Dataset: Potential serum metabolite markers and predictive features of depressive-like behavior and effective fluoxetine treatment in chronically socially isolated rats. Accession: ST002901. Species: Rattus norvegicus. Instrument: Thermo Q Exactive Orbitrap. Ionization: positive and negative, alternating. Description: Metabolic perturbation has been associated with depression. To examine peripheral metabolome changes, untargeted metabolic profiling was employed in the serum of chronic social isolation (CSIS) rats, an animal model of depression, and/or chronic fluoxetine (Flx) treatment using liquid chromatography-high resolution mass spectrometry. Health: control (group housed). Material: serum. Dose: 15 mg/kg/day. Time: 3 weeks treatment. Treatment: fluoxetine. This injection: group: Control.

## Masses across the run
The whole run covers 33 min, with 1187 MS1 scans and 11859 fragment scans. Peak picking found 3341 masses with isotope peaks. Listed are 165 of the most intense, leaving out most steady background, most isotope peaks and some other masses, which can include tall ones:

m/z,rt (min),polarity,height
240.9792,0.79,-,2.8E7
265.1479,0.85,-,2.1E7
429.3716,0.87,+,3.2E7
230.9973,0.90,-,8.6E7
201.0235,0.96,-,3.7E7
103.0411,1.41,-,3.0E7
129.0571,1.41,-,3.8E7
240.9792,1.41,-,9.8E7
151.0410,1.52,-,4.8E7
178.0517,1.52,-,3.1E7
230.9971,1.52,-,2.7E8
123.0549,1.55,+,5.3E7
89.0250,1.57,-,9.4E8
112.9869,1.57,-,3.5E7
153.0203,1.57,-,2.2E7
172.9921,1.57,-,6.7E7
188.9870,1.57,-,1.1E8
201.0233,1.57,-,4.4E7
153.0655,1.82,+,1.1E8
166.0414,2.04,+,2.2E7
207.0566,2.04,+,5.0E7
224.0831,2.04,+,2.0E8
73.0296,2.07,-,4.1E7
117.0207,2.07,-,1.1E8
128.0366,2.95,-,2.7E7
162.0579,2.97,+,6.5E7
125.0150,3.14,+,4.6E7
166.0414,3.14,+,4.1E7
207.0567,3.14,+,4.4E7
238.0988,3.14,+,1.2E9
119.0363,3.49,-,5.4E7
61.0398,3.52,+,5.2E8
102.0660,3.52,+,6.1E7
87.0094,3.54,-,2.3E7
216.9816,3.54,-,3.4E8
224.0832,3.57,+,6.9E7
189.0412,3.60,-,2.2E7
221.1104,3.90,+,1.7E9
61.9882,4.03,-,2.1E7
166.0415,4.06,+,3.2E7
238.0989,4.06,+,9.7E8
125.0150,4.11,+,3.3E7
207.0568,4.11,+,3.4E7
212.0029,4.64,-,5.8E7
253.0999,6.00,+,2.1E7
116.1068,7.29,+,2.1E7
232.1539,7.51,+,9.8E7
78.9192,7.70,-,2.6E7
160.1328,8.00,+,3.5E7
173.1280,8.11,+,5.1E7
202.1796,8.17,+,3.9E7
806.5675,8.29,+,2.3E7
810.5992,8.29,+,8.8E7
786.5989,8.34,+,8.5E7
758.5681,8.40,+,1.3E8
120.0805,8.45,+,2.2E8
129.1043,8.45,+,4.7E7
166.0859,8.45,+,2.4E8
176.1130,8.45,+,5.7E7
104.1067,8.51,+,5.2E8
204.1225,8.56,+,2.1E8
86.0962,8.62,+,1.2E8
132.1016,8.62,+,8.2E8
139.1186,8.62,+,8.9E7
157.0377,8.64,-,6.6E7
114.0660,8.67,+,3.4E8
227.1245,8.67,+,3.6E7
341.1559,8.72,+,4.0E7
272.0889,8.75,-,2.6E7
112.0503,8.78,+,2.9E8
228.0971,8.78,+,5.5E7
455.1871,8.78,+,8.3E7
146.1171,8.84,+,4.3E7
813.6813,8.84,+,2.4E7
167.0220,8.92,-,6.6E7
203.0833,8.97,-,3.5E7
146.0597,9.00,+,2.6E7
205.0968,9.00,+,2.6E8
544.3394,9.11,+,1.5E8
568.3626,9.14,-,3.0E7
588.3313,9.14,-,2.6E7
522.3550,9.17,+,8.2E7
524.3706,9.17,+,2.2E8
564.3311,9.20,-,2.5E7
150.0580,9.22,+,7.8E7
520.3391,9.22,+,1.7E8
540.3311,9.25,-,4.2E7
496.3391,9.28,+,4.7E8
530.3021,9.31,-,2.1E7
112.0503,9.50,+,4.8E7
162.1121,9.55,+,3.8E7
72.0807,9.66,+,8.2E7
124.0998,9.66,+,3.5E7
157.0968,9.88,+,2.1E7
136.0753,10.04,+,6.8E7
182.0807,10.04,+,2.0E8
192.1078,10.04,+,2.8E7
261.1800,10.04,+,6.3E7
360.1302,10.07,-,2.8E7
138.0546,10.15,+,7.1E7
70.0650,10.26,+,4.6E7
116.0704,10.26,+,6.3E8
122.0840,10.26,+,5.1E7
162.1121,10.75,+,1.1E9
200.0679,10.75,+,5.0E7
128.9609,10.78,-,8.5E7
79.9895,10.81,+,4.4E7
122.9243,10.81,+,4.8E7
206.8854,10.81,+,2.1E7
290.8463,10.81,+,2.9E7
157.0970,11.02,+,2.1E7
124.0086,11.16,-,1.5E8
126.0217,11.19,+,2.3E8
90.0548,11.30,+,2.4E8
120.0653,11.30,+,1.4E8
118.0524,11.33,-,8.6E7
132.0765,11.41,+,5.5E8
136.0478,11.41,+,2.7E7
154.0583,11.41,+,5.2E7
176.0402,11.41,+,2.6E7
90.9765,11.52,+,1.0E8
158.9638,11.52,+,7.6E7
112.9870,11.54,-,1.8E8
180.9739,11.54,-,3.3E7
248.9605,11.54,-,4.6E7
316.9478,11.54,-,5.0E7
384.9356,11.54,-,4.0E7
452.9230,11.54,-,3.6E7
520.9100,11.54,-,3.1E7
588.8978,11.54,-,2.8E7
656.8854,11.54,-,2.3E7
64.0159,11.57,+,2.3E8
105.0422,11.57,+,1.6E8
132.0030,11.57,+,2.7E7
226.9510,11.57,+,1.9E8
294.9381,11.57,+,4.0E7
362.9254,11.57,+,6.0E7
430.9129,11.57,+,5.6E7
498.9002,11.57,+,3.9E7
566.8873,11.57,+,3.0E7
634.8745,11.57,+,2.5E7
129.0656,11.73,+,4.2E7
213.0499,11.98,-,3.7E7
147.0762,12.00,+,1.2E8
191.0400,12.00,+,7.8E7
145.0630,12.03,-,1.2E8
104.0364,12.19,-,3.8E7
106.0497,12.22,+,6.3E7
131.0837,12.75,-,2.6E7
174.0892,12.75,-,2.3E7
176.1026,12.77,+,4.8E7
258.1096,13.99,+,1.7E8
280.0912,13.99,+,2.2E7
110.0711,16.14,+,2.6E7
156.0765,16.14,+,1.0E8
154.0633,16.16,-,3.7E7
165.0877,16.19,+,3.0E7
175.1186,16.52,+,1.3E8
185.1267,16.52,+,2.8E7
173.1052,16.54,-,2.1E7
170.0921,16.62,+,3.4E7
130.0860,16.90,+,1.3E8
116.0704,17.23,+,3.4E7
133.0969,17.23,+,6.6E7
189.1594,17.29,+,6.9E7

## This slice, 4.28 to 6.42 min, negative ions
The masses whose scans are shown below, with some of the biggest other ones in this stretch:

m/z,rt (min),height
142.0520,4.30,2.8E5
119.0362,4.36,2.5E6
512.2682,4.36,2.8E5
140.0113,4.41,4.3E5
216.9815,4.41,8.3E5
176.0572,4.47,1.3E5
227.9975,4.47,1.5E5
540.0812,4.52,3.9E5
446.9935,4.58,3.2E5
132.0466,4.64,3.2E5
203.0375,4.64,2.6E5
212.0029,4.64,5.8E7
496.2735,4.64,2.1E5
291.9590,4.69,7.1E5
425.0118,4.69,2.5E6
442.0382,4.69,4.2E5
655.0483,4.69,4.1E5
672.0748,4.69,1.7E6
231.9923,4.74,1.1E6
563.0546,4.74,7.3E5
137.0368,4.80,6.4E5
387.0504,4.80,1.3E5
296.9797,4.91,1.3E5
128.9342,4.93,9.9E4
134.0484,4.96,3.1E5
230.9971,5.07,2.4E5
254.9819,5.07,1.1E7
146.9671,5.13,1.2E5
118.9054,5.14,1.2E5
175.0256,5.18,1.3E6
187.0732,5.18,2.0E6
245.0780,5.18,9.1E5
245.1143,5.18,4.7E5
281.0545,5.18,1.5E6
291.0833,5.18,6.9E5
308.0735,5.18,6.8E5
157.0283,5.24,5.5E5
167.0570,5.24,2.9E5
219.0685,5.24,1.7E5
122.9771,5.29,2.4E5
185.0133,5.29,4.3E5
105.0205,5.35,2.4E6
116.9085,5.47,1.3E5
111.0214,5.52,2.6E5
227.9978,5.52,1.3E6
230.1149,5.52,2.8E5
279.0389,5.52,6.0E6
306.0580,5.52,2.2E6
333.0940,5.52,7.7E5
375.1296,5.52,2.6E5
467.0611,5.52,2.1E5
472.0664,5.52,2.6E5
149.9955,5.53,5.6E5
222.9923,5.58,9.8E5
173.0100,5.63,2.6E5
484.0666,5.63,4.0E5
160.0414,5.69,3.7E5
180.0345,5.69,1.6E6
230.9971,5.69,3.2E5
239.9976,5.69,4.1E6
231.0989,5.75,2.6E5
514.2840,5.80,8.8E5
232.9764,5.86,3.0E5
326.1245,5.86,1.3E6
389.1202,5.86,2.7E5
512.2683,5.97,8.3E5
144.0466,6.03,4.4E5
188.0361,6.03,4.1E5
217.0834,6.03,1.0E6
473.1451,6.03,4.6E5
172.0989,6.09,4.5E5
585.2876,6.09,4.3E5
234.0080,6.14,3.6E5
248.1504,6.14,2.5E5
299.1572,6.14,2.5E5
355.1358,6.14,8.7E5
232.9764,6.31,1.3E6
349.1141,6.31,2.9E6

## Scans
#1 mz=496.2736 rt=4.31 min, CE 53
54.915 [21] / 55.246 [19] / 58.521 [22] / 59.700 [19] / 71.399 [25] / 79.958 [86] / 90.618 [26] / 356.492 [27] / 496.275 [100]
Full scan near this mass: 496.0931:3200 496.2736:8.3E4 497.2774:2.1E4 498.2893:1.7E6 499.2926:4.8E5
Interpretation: Ion formula probably C26H42NO6S-. A better scan would help confirm this.

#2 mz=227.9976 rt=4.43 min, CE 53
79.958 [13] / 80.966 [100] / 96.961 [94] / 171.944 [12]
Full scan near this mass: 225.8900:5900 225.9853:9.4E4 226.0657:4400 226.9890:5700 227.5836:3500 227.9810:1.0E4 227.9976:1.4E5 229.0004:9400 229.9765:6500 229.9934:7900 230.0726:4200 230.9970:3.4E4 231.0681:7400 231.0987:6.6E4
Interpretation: Likely inorganic or metal-containing ion.

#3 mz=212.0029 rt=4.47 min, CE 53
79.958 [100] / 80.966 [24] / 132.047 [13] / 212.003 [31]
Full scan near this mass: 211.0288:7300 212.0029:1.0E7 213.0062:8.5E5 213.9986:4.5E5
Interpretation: Likely inorganic or metal-containing ion.

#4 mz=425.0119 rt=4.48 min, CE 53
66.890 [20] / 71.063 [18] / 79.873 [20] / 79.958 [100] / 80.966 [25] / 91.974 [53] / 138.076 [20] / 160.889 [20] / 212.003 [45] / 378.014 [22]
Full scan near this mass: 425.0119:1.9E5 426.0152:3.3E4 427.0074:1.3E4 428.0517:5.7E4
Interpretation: Likely inorganic or metal-containing ion.

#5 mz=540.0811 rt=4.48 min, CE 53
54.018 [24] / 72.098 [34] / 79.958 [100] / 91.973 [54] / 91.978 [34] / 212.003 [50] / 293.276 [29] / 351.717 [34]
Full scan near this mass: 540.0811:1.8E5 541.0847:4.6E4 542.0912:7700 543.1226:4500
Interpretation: Likely inorganic or metal-containing ion. A better scan would help confirm this.

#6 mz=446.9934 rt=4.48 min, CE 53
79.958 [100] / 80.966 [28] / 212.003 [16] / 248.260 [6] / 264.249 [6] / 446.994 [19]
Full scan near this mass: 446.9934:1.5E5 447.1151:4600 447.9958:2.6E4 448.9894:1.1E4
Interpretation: Likely inorganic or metal-containing ion.

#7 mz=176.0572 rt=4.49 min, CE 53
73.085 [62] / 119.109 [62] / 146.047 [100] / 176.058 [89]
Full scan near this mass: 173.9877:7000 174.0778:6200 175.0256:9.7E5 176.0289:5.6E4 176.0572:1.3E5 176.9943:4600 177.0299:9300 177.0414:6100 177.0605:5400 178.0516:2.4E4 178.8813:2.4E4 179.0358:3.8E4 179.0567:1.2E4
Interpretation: Ion formula probably C7H6N5O-. A better scan would help confirm this.

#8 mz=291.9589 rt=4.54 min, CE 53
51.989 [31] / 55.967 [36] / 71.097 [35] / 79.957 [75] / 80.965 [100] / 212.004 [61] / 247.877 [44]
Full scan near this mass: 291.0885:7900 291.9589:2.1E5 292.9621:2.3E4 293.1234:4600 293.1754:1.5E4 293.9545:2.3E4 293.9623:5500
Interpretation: Likely inorganic or metal-containing ion. A better scan would help confirm this.

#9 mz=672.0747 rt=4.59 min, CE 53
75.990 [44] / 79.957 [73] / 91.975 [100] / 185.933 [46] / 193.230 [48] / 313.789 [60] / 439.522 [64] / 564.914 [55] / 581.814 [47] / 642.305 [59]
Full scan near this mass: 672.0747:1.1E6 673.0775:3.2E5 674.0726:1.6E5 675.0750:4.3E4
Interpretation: Likely inorganic or metal-containing ion.

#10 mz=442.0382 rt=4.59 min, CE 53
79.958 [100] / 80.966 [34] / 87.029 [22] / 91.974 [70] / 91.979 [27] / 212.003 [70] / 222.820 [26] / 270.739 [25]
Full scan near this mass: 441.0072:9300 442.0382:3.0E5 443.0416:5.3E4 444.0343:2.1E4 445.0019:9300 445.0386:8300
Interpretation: Likely inorganic or metal-containing ion.

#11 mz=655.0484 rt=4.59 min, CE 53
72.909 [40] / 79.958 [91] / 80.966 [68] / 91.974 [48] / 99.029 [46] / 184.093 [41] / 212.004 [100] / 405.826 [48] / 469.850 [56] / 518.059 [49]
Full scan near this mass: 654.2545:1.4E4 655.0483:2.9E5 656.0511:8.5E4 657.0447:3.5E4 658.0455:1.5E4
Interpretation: Likely inorganic or metal-containing ion.

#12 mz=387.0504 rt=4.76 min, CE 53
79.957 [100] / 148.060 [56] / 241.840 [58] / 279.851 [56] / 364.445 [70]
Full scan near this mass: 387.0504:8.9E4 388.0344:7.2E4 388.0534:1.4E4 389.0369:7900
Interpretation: Likely inorganic or metal-containing ion.

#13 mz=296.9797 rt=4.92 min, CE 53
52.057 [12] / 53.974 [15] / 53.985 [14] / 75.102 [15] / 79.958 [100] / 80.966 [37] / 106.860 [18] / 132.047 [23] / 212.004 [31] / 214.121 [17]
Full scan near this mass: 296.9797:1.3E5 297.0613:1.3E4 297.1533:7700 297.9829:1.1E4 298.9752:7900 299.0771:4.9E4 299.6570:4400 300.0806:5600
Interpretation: Likely inorganic or metal-containing ion.

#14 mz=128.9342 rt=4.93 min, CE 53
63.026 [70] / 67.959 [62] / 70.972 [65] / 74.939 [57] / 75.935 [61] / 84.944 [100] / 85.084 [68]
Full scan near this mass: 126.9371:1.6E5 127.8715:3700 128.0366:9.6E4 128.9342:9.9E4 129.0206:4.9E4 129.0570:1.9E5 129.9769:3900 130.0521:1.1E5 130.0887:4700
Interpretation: Likely inorganic or metal-containing ion. The spectrum may be mixed.

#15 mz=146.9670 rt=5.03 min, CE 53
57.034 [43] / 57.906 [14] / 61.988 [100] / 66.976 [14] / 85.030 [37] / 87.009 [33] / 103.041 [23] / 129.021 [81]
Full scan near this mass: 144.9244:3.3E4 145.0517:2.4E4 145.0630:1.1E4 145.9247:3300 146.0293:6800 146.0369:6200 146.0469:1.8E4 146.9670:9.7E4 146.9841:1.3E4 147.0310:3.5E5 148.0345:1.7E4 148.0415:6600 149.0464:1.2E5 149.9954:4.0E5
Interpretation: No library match. Formula: undetermined. The spectrum may be mixed.

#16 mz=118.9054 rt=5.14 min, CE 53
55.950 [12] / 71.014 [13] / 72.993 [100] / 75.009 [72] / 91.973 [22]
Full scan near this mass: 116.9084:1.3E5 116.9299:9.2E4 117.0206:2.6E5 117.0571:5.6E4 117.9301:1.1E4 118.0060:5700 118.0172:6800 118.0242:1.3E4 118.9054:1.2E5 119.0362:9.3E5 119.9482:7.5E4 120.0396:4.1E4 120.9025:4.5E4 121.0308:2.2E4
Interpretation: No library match. Formula: undetermined. The spectrum may be mixed.

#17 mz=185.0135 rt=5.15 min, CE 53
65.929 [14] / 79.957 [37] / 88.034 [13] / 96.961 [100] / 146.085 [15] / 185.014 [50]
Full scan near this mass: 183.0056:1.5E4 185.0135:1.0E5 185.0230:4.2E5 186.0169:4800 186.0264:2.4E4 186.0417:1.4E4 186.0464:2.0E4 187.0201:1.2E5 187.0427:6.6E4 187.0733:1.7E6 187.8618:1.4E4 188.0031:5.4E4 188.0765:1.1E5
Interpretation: Ion formula probably C4H11O4P2-. A better scan would help confirm this. The spectrum may be mixed.

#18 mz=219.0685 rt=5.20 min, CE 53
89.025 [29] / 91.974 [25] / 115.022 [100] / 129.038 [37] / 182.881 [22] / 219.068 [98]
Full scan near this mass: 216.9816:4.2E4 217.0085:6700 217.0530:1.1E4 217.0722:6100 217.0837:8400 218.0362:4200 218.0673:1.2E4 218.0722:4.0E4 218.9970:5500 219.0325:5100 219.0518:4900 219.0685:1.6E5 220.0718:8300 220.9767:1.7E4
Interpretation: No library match. Formula candidates: C9H15O4S- 0.29.

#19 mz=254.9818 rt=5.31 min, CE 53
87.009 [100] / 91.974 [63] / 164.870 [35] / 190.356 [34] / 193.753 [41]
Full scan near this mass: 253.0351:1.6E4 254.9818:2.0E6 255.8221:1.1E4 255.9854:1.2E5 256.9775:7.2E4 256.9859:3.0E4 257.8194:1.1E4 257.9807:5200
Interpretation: Composition C6H7O9S-; not identified further. A better scan would help confirm this.

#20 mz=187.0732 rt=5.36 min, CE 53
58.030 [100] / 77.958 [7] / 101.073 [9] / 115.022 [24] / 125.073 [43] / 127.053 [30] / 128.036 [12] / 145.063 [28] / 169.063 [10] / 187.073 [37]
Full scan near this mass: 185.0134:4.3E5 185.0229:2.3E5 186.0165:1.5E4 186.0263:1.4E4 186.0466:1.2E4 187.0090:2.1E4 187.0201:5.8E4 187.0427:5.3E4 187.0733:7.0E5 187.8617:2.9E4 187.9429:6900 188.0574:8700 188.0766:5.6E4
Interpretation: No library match. Formula: undetermined. Neutral losses: H2O to 169.063, C2H2O to 145.063, C2H4O2 to 127.053.

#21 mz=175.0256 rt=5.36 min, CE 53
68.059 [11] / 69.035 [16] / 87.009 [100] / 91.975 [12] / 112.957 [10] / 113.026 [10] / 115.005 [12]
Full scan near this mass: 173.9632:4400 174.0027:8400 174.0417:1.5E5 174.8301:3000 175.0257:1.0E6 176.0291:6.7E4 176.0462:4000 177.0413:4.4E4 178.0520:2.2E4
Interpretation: The ion at 87.009 would be the monomer if this is a proton-bound dimer. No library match. Formula: undetermined. Neutral losses: C2H4O2 to 115.005.

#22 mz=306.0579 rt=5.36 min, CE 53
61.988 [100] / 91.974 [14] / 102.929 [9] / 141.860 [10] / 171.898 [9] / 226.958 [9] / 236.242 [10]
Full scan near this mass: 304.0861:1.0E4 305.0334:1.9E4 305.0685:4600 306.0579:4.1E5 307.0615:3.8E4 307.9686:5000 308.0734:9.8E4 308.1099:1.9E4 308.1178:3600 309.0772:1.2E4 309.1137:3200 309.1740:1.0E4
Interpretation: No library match. Formula candidates: C7H17NO10P- 0.11.

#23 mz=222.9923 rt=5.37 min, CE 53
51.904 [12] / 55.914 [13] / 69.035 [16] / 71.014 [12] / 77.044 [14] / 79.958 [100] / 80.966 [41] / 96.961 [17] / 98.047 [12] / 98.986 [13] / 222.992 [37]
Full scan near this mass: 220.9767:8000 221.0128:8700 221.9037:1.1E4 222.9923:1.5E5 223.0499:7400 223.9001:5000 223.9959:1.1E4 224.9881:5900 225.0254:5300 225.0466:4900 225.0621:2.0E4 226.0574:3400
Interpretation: Likely inorganic or metal-containing ion.

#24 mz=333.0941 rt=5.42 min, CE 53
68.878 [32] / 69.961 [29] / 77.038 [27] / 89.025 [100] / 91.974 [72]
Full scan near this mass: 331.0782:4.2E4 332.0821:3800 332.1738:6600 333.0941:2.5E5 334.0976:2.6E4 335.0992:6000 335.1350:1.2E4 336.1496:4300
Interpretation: Ion formula probably C12H17N2O9-. A better scan would help confirm this.

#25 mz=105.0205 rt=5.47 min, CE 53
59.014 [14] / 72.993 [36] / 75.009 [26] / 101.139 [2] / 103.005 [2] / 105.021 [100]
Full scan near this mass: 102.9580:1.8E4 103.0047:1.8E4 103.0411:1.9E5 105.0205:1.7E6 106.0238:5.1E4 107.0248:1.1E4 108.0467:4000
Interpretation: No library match. Formula: undetermined.

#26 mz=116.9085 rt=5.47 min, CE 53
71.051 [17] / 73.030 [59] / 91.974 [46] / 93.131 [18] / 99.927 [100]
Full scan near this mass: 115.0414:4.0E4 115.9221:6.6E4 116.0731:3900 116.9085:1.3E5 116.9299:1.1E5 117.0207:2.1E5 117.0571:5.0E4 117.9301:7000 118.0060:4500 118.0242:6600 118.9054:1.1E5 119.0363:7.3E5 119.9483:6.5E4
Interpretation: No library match. Formula: undetermined. The spectrum may be mixed.

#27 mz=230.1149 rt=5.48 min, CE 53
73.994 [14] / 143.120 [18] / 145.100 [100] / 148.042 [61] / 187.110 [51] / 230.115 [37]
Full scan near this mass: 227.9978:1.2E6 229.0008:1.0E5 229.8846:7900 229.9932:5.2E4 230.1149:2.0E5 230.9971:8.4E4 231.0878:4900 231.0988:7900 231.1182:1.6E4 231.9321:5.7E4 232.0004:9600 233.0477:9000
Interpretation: Ion formula probably C9H16N3O4-.
Peak formulas, by exact mass: 230.115 C9H16N3O4- (precursor); 187.110 C8H15N2O3- (HNCO lost); 148.042 C8H6NO2-; 143.120 C7H15N2O- (C2HNO3 lost)

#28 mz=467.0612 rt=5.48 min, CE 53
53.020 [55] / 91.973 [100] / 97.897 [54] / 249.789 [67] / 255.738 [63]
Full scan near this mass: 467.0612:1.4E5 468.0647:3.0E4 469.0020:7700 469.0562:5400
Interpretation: Likely inorganic or metal-containing ion.

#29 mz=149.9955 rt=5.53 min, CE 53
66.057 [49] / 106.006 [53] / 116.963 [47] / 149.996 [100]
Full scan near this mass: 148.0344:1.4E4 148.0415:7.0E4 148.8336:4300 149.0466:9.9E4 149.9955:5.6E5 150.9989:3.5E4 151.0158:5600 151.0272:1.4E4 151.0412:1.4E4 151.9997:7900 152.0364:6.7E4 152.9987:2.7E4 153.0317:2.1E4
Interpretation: Likely inorganic or metal-containing ion. A better scan would help confirm this.

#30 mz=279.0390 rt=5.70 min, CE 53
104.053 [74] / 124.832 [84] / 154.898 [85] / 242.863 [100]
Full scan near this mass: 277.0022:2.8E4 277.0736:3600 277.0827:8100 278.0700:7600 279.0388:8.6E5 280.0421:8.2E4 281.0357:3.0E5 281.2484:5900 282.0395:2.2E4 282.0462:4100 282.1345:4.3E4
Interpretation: Likely inorganic or metal-containing ion.

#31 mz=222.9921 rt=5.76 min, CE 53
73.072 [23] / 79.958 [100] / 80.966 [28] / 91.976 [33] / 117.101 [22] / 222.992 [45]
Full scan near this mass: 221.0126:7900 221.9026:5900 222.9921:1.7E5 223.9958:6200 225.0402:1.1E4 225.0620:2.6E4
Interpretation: Likely inorganic or metal-containing ion.

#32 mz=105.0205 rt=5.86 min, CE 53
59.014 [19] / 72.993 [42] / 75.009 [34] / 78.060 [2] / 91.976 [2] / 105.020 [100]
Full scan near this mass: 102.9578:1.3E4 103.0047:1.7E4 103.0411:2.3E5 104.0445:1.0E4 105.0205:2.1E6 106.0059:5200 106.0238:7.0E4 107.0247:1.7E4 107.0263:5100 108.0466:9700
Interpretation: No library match. Formula: undetermined.

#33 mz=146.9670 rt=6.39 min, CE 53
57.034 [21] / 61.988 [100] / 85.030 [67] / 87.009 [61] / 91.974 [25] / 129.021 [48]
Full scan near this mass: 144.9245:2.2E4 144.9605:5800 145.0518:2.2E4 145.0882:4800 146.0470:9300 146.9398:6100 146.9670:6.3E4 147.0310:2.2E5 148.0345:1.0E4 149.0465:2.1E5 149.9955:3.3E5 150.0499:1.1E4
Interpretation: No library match. Formula: undetermined. The spectrum may be mixed.

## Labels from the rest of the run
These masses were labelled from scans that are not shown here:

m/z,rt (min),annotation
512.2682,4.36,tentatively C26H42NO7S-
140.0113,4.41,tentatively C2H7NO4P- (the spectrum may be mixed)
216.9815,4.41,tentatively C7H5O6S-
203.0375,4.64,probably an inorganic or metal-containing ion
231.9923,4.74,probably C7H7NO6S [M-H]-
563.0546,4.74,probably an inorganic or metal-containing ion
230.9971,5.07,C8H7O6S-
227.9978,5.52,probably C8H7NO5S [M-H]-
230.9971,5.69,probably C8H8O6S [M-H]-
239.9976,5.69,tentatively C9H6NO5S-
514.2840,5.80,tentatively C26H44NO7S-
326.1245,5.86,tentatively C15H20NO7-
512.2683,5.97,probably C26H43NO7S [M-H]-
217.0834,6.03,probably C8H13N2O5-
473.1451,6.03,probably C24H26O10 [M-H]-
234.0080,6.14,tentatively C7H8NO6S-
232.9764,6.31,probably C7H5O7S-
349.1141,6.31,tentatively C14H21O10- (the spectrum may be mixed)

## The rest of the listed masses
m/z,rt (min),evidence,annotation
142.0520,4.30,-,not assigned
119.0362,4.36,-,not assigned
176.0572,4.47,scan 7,tentatively C7H6N5O-
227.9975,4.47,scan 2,probably an inorganic or metal-containing ion
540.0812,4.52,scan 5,probably an inorganic or metal-containing ion
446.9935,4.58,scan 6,probably an inorganic or metal-containing ion
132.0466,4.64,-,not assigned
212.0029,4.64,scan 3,probably an inorganic or metal-containing ion
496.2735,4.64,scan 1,tentatively C26H42NO6S-
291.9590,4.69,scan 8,probably an inorganic or metal-containing ion
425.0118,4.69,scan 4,probably an inorganic or metal-containing ion
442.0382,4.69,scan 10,probably an inorganic or metal-containing ion
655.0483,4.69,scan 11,probably an inorganic or metal-containing ion
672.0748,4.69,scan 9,probably an inorganic or metal-containing ion
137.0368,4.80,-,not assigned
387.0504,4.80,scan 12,probably an inorganic or metal-containing ion
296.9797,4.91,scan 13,probably an inorganic or metal-containing ion
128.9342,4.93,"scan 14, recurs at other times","probably an inorganic or metal-containing ion (perhaps background, or a peak's tail)"
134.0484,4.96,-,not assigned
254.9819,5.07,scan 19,probably C6H7O9S-
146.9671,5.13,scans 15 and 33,not assigned
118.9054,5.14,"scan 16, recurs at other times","not assigned (perhaps background, or a peak's tail)"
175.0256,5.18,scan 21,not assigned
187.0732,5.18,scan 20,not assigned
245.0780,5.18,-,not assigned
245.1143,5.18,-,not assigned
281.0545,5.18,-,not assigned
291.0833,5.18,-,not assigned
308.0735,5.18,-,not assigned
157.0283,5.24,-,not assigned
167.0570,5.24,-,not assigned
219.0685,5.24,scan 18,not assigned
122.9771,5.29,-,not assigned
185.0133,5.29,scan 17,tentatively C4H11O4P2- (the spectrum may be mixed)
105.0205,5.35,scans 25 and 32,not assigned
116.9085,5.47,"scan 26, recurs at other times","not assigned (perhaps background, or a peak's tail)"
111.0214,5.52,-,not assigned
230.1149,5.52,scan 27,tentatively C9H16N3O4-
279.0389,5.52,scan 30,probably an inorganic or metal-containing ion
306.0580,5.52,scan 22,not assigned
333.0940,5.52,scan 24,tentatively C12H17N2O9-
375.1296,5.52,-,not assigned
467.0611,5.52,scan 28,probably an inorganic or metal-containing ion
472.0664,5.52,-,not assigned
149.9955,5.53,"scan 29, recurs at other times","probably an inorganic or metal-containing ion (perhaps background, or a peak's tail)"
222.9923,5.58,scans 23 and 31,probably an inorganic or metal-containing ion
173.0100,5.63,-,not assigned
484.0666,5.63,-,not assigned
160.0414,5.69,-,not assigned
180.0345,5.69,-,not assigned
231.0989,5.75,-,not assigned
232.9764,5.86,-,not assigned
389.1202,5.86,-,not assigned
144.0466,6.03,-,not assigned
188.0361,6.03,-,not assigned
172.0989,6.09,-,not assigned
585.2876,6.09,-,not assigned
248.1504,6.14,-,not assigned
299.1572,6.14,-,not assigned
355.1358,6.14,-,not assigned